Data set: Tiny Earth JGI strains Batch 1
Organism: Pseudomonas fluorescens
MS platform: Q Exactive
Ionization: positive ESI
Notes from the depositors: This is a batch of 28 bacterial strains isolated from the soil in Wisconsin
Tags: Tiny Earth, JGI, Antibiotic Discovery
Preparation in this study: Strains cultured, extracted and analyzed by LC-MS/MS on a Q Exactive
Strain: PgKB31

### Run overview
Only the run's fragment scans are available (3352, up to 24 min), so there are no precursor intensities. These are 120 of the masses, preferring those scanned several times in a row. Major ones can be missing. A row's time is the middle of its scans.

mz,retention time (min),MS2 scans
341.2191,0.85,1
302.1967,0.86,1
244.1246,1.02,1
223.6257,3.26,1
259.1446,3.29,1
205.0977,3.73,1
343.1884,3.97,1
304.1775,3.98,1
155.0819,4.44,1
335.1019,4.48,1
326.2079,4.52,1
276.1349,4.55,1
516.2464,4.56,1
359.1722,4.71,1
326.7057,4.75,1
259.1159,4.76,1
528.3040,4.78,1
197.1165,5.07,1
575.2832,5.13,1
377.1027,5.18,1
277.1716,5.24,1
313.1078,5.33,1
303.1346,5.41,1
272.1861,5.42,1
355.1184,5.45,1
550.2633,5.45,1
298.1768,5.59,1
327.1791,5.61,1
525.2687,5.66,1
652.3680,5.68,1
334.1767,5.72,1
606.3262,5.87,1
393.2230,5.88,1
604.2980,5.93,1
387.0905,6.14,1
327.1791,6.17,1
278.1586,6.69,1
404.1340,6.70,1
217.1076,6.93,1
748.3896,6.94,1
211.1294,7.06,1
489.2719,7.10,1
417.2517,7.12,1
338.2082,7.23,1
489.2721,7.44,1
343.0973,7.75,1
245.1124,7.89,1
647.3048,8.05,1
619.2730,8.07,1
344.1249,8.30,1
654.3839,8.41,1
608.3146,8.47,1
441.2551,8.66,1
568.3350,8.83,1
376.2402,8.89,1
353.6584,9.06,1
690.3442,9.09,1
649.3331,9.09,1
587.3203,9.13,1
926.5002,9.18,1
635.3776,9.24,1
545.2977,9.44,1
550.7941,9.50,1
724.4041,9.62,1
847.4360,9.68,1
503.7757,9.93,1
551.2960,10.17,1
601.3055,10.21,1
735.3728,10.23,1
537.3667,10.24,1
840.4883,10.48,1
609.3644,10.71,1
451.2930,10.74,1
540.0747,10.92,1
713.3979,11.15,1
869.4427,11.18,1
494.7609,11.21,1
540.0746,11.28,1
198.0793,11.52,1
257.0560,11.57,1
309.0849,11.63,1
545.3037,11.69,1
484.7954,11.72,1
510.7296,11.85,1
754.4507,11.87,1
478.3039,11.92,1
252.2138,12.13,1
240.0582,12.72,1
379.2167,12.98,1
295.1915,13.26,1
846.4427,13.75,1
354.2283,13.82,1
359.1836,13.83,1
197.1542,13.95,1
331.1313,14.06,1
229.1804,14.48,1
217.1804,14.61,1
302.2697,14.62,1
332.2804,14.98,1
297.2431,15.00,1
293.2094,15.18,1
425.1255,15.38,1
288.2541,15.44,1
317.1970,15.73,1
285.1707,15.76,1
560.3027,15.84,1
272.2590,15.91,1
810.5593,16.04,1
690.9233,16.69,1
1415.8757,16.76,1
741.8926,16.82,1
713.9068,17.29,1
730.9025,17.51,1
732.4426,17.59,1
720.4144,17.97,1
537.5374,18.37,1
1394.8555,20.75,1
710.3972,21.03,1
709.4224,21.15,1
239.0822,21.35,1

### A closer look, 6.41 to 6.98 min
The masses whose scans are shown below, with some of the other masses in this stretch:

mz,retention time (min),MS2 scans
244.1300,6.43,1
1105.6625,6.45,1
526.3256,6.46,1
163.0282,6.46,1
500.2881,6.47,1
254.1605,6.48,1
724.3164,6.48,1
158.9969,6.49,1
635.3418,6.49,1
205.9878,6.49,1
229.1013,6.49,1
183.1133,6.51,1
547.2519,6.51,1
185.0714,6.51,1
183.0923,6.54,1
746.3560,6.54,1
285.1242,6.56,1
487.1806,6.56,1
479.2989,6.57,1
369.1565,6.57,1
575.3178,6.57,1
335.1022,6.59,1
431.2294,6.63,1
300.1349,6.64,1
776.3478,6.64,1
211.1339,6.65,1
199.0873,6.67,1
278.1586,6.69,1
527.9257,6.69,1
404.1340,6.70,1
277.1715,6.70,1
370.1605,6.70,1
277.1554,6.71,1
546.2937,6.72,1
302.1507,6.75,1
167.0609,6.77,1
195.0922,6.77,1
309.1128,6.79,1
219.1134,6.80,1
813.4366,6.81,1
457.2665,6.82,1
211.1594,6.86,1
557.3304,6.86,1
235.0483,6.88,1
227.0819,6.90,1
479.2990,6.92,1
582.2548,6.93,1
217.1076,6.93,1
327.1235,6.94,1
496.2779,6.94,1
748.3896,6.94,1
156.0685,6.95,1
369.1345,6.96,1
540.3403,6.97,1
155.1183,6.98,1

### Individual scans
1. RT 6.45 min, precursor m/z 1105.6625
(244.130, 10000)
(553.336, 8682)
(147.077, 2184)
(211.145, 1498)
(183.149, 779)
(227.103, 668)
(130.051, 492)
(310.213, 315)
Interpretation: Composition C52H89N12O14+; not identified further. Estimated probability 0.94.
Annotated peaks: 130.051: C5H8NO3+; 147.077: C5H11N2O3+; 183.149: C10H19N2O+; 211.145: C11H19N2O2+; 227.103: C10H15N2O4+; 244.130: C10H18N3O4+

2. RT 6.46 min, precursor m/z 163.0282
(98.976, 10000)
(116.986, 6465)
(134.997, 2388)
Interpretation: Reads as inorganic or metal-containing ion. Estimated probability 0.80.

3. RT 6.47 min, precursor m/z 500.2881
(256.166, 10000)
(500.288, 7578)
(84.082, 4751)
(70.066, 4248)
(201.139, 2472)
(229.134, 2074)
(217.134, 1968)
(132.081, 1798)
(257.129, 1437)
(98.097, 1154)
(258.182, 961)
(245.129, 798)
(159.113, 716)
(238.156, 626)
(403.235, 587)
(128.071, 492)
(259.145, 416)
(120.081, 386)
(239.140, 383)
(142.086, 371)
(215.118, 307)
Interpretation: Best ion formula, uncertain: C26H38N5O5+. Estimated probability 0.63.
Annotated peaks: 70.066: C4H8N+; 84.082: C5H10N+; 98.097: C6H12N+; 128.071: C6H10NO2+; 132.081: C9H10N+; 159.113: C7H15N2O2+; 201.139: C13H17N2+; 217.134: C13H17N2O+; 229.134: C14H17N2O+; 238.156: C12H20N3O2+; 245.129: C14H17N2O2+; 256.166: C12H22N3O3+; 257.129: C15H17N2O2+; 258.182: C12H24N3O3+; 259.145: C15H19N2O2+; 403.235: C21H31N4O4+; 500.288: C26H38N5O5+ (precursor)

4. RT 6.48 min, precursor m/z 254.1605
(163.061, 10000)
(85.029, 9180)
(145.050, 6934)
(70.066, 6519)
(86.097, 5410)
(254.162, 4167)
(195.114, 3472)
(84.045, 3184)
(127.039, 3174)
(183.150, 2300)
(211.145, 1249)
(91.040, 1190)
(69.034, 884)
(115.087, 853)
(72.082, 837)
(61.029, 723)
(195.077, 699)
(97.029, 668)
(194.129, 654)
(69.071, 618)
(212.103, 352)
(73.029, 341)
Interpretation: Composition C10H24NO6+; not identified further. Estimated probability 0.96.
Annotated peaks: 61.029: C2H5O2+; 69.034: C4H5O+; 69.071: C5H9+; 85.029: C4H5O2+; 91.040: C3H7O3+; 97.029: C5H5O2+; 127.039: C6H7O3+; 254.162: C10H24NO6+ (precursor)

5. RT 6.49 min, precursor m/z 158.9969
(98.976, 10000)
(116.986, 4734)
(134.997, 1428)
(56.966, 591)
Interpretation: Reads as inorganic or metal-containing ion. Estimated probability 0.80.

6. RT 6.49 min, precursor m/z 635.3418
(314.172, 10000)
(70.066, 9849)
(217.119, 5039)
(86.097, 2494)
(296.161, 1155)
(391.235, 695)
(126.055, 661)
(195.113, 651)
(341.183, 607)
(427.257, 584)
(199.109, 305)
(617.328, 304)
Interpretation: Likely formula C30H46N6O9 ([M+H]+, ion C30H47N6O9+). Estimated probability 0.78.
Structure candidates for C30H46N6O9 [M+H]+, most likely first: 0.12 CC(C)CC(NC(=O)C1CCCN1C(=O)C1CCC(=O)N1)C(=O)N1CCCC1C(=O)N1CCCC1C(=O)NC(C(=O)O)C(C)O (in silico); 0.88 none of these
Annotated peaks: 70.066: C4H8N+; 86.097: C5H12N+; 126.055: C6H8NO2+; 195.113: C10H15N2O2+; 217.119: C9H17N2O4+; 296.161: C14H22N3O4+; 314.172: C14H24N3O5+; 341.183: C15H25N4O5+; 427.257: C20H35N4O6+

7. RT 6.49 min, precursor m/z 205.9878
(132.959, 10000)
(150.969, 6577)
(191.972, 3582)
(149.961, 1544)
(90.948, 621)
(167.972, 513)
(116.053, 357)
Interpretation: Reads as inorganic or metal-containing ion. Estimated probability 0.80.

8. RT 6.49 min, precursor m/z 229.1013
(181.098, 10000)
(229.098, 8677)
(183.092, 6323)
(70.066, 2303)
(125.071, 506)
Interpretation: Neutral losses: CH4S to 181.098. Small ions: 125.071 C6H9N2O+. Formula: undetermined. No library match.

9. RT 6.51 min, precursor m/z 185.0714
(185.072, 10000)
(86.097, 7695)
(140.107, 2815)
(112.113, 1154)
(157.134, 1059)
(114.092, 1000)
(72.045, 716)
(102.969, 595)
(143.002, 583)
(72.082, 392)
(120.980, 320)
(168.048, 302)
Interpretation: Formula: undetermined. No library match.

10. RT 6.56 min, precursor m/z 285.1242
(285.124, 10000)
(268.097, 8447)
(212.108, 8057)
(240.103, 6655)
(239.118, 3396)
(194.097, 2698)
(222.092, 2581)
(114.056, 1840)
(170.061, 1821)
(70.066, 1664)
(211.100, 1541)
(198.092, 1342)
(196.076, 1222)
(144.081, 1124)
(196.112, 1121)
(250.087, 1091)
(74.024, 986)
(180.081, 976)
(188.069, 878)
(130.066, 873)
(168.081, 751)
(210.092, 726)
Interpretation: Likely formula C16H16N2O3 ([M+H]+, ion C16H17N2O3+). Estimated probability 0.81.
Annotated peaks: 70.066: C4H8N+; 74.024: C2H4NO2+; 114.056: C5H8NO2+; 130.066: C9H8N+; 144.081: C10H10N+; 168.081: C12H10N+; 170.061: C11H8NO+; 180.081: C13H10N+; 194.097: C14H12N+; 196.076: C13H10NO+; 196.112: C14H14N+; 198.092: C13H12NO+; 210.092: C14H12NO+; 211.100: C14H13NO+•; 212.108: C14H14NO+; 222.092: C15H12NO+; 239.118: C15H15N2O+; 240.103: C15H14NO2+; 250.087: C16H12NO2+; 268.097: C16H14NO3+; 285.124: C16H17N2O3+ (precursor)

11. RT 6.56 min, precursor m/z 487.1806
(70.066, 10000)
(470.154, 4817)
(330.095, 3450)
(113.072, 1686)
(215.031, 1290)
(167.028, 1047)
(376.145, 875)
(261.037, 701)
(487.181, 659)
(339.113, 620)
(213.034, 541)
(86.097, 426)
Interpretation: Neutral losses: NH3 to 470.154. Small ions: 113.072 C5H9N2O+. Formula: undetermined. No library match.

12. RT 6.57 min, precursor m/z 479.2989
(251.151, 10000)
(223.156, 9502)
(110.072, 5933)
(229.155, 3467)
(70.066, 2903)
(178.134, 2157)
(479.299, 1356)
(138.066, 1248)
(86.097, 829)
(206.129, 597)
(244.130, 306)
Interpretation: Composition C23H39N6O5+; not identified further. Estimated probability 1.00.
Annotated peaks: 70.066: C4H8N+; 86.097: C5H12N+; 110.072: C5H8N3+; 138.066: C6H8N3O+; 178.134: C10H16N3+; 206.129: C11H16N3O+; 229.155: C11H21N2O3+; 251.151: C12H19N4O2+; 479.299: C23H39N6O5+ (precursor)

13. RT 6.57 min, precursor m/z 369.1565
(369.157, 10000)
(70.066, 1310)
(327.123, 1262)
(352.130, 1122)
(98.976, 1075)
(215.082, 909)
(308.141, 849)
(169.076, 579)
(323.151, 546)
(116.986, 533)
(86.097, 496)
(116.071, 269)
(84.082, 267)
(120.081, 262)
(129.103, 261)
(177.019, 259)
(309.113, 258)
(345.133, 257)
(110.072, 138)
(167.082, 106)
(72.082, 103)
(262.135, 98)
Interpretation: Composition C19H21N4O4+; not identified further. Estimated probability 0.95.
Annotated peaks: 70.066: C4H8N+; 72.082: C4H10N+; 84.082: C5H10N+; 86.097: C5H12N+; 110.072: C5H8N3+; 116.071: C5H10NO2+; 120.081: C8H10N+; 129.103: C6H13N2O+; 167.082: C8H11N2O2+; 169.076: C11H9N2+; 177.019: C9H5O4+; 215.082: C12H11N2O2+; 262.135: C17H16N3+; 308.141: C18H18N3O2+; 323.151: C18H19N4O2+; 327.123: C17H17N3O4+•; 352.130: C19H18N3O4+; 369.157: C19H21N4O4+ (precursor)

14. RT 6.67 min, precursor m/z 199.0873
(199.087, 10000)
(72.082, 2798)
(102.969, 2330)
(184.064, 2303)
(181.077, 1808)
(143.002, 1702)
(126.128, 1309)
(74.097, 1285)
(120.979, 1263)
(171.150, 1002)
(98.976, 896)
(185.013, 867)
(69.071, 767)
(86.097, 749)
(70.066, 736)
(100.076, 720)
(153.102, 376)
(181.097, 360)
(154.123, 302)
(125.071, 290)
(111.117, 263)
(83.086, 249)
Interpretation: Likely formula C12H10N2O ([M+H]+, ion C12H11N2O+).

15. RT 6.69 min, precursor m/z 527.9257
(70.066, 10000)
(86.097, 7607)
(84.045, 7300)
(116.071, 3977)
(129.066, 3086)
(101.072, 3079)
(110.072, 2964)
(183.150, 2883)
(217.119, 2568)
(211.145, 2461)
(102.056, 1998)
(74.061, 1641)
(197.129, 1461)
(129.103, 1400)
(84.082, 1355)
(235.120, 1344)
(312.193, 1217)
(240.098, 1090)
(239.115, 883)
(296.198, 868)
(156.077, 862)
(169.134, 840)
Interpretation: Small ions: 169.134 C9H17N2O+, 156.077 C6H10N3O2+, 129.103 C6H13N2O+, 129.066 C5H9N2O2+, 116.071 C5H10NO2+, 110.072 C5H8N3+, 102.056 C4H8NO2+, 101.072 C4H9N2O+, 86.097 C5H12N+, 84.082 C5H10N+, 84.045 C4H6NO+. Often a marker: 110.072 (histidine immonium), 86.097 (leucine or isoleucine immonium), 84.045 (glutamate or glutamine fragment); isomers are possible. Formula: undetermined. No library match.

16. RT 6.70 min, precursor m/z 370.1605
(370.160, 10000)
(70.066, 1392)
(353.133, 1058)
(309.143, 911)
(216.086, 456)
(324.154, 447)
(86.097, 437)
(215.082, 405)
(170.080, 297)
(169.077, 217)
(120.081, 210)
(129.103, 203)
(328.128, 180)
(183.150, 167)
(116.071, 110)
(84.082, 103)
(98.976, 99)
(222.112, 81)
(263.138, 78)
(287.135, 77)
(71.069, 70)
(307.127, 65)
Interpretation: Neutral losses: NH3 to 353.133, CH2O2 to 324.154. Small ions: 129.103 C6H13N2O+, 120.081 C8H10N+, 116.071 C5H10NO2+, 84.082 C5H10N+. Often a marker: 120.081 (phenylalanine immonium); isomers are possible. Formula: undetermined. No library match.

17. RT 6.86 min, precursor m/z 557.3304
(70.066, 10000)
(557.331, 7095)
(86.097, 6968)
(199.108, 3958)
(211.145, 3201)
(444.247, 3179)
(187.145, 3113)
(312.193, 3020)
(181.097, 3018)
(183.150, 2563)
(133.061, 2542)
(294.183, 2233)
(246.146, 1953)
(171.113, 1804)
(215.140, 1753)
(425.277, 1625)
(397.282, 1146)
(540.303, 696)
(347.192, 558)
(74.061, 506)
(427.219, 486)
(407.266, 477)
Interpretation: Likely formula C25H44N6O8 ([M+H]+, ion C25H45N6O8+). Estimated probability 0.99.
Annotated peaks: 70.066: C4H8N+; 74.061: C3H8NO+; 86.097: C5H12N+; 133.061: C4H9N2O3+; 171.113: C8H15N2O2+; 181.097: C9H13N2O2+; 183.150: C10H19N2O+; 187.145: C9H19N2O2+; 199.108: C9H15N2O3+; 211.145: C11H19N2O2+; 215.140: C10H19N2O3+; 246.146: C10H20N3O4+; 294.183: C15H24N3O3+; 312.193: C15H26N3O4+; 425.277: C21H37N4O5+; 427.219: C19H31N4O7+; 444.247: C19H34N5O7+; 540.303: C25H42N5O8+; 557.331: C25H45N6O8+ (precursor)

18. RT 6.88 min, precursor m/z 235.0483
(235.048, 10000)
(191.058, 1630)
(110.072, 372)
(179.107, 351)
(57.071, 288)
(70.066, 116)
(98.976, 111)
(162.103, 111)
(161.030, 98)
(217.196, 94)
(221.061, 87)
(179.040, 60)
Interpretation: Neutral losses: CO2 to 191.058. Small ions: 110.072 C5H8N3+, 70.066 C4H8N+. Often a marker: 110.072 (histidine immonium); isomers are possible. Tentative formulas, best first: C7H12N2O5P+ 0.19. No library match.

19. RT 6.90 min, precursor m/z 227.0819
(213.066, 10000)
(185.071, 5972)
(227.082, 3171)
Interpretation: Tentatively methyl 9H-pyrido[3,4-b]indole-3-carboxylate, COC(=O)c1cc2c(cn1)[nH]c1ccccc12 (C13H10N2O2, [M+H]+). Estimated probability 0.63.
Structure candidates for C13H10N2O2 [M+H]+, most likely first: 0.63 methyl 9H-pyrido[3,4-b]indole-3-carboxylate, COC(=O)c1cc2c(cn1)[nH]c1ccccc12; 0.12 COC(=O)c1nccc2c1[nH]c1ccccc12; 0.25 none of these
Annotated peaks: 185.071: C11H9N2O+; 213.066: C12H9N2O2+; 227.082: C13H11N2O2+ (precursor)

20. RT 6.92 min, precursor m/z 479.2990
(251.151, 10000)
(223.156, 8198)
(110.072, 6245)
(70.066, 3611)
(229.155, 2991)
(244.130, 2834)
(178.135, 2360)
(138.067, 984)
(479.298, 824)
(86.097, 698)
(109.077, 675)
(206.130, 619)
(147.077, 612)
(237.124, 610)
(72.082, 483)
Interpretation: Composition C23H39N6O5+; not identified further. Estimated probability 1.00. Likely class: Polypeptides.
Annotated peaks: 70.066: C4H8N+; 72.082: C4H10N+; 86.097: C5H12N+; 109.077: C6H9N2+; 110.072: C5H8N3+; 138.067: C6H8N3O+; 147.077: C5H11N2O3+; 178.135: C10H16N3+; 206.130: C11H16N3O+; 223.156: C11H19N4O+; 229.155: C11H21N2O3+; 237.124: C12H17N2O3+; 244.130: C10H18N3O4+; 251.151: C12H19N4O2+; 479.298: C23H39N6O5+ (precursor)

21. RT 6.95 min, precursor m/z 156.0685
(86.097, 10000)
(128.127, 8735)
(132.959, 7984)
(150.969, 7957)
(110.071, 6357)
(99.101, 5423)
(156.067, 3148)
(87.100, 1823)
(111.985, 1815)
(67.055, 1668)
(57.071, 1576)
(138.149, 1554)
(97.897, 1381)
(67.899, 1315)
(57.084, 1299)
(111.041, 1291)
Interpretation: Formula: undetermined. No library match.

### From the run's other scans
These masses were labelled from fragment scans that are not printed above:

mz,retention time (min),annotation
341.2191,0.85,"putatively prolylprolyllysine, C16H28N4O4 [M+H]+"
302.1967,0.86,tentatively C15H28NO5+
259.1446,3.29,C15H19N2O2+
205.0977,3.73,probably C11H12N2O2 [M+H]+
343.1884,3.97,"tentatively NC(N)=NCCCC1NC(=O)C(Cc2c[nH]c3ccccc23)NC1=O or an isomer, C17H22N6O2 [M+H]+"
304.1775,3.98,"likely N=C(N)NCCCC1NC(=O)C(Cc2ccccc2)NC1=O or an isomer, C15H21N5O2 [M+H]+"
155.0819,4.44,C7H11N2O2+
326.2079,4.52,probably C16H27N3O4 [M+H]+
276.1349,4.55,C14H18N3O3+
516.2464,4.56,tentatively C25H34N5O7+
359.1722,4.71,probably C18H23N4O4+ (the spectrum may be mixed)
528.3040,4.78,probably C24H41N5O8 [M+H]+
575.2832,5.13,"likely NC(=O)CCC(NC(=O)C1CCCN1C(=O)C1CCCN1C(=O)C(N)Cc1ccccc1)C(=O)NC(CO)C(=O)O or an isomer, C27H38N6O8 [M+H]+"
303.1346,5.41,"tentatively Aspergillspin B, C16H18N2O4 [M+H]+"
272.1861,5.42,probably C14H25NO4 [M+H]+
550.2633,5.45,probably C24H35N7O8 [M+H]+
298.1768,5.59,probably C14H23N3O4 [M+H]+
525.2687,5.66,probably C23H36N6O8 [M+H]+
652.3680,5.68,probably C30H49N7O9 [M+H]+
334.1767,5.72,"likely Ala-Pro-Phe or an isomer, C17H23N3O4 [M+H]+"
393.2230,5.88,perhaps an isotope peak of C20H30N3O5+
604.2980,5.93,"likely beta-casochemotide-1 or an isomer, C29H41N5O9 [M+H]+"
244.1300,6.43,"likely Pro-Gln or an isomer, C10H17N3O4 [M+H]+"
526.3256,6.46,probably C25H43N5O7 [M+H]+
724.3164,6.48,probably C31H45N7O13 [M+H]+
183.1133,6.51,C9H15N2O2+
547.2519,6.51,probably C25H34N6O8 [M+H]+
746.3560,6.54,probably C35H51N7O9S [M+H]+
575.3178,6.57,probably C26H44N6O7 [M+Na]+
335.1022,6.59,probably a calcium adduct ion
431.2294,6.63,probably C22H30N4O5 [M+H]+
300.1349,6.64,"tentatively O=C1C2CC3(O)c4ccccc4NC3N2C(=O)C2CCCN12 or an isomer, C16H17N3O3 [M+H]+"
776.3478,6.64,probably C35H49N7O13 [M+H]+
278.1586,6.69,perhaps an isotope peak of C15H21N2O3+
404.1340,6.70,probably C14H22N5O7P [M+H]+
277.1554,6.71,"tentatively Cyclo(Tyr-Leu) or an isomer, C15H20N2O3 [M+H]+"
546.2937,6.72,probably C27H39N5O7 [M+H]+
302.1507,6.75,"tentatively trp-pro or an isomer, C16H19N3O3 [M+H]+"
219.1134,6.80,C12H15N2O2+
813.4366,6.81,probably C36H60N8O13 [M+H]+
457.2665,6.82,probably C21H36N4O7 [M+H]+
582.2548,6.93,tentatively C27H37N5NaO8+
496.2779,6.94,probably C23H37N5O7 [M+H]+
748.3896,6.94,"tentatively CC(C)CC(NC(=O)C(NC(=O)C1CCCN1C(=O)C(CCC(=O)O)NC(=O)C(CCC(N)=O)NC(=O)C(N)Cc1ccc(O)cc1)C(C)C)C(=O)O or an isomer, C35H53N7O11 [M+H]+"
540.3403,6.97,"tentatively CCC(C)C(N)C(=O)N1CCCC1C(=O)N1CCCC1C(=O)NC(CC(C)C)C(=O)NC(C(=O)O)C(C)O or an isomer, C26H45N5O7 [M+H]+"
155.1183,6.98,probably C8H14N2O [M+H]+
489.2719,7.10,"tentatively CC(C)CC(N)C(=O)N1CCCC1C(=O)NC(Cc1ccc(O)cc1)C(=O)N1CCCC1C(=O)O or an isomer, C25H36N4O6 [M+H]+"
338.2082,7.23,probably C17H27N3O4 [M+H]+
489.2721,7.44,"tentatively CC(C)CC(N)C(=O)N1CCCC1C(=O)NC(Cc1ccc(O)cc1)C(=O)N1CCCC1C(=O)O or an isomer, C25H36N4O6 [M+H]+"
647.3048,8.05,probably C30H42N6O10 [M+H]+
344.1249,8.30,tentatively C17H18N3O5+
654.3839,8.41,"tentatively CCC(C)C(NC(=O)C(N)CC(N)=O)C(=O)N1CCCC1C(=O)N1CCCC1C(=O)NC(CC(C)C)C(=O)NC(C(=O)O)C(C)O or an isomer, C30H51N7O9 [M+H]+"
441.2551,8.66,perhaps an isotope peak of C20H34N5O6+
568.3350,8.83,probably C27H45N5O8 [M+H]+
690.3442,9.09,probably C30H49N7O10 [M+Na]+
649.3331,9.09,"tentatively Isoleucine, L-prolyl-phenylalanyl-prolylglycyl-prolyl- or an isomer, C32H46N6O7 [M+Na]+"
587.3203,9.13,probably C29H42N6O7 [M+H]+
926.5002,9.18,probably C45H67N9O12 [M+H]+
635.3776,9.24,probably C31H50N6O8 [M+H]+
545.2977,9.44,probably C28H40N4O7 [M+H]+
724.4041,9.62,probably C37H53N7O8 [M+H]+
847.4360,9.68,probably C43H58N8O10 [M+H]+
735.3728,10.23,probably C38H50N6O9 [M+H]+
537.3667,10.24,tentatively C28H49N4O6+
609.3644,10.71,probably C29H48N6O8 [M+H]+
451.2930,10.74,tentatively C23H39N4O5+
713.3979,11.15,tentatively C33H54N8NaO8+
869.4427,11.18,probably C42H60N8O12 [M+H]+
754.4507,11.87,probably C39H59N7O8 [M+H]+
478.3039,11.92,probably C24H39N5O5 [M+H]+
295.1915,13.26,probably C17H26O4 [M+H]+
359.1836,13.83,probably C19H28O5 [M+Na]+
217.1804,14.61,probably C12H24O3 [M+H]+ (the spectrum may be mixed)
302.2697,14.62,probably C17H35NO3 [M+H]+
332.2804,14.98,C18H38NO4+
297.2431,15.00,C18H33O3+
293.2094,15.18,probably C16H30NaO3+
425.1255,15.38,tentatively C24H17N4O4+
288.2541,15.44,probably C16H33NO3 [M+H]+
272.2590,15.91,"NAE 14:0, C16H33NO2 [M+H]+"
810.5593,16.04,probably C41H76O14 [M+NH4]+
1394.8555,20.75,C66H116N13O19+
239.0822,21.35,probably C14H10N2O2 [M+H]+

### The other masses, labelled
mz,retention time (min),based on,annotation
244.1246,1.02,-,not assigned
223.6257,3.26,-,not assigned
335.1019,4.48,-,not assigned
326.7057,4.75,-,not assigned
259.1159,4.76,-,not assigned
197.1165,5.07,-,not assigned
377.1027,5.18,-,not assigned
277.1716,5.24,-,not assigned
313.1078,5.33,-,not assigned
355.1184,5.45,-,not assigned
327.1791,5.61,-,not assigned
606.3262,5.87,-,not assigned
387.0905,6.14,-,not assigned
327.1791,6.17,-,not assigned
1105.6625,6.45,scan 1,C52H89N12O14+
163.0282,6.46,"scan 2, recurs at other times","probably an inorganic or metal-containing ion (perhaps background, or a peak's tail)"
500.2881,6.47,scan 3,tentatively C26H38N5O5+
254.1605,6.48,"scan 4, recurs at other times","C10H24NO6+ (perhaps background, or a peak's tail)"
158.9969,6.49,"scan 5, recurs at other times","probably an inorganic or metal-containing ion (perhaps background, or a peak's tail)"
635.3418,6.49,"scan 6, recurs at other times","probably C30H46N6O9 [M+H]+ (perhaps background, or a peak's tail)"
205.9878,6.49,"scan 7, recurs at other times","probably an inorganic or metal-containing ion (perhaps background, or a peak's tail)"
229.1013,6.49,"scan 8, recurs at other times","not assigned (perhaps background, or a peak's tail)"
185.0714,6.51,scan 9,not assigned
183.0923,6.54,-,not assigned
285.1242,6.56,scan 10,probably C16H16N2O3 [M+H]+
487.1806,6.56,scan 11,not assigned
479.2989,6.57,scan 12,C23H39N6O5+
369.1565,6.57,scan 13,C19H21N4O4+
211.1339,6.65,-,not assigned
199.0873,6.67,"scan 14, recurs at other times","probably C12H10N2O [M+H]+ (perhaps background, or a peak's tail)"
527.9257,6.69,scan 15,not assigned
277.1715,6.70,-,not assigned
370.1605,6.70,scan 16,not assigned
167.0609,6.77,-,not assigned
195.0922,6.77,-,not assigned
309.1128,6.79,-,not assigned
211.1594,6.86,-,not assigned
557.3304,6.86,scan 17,probably C25H44N6O8 [M+H]+
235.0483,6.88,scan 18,not assigned
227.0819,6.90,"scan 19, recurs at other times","tentatively methyl 9H-pyrido[3,4-b]indole-3-carboxylate, C13H10N2O2 [M+H]+ (perhaps background, or a peak's tail)"
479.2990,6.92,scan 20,C23H39N6O5+
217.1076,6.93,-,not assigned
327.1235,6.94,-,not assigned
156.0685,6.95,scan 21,not assigned
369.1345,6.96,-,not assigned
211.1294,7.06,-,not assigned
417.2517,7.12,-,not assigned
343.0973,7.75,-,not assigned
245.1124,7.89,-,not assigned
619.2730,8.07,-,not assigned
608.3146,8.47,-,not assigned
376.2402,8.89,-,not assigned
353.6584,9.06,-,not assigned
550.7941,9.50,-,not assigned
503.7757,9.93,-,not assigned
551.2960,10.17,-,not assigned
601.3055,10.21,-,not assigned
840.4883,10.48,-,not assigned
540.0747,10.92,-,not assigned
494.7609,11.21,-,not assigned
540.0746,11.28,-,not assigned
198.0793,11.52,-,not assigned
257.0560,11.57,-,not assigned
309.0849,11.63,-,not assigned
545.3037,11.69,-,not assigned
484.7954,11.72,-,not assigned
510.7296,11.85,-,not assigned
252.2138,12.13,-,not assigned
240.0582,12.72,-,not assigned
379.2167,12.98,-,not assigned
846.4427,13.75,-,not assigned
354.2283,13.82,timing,probably [M+NH4]+ of the molecule that gives 359.1836 (C19H28O5)
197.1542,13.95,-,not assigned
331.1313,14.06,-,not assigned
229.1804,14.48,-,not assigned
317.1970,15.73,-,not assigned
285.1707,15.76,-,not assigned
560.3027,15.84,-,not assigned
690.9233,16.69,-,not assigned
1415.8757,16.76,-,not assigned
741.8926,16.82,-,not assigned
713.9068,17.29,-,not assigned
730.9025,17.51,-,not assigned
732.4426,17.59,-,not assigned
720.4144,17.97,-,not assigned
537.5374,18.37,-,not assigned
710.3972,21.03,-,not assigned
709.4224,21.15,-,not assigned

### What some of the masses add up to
- At 13.83 min, 2 masses probably come from one molecule, C19H28O5: 359.1836 [M+Na]+ and 354.2283 [M+NH4]+.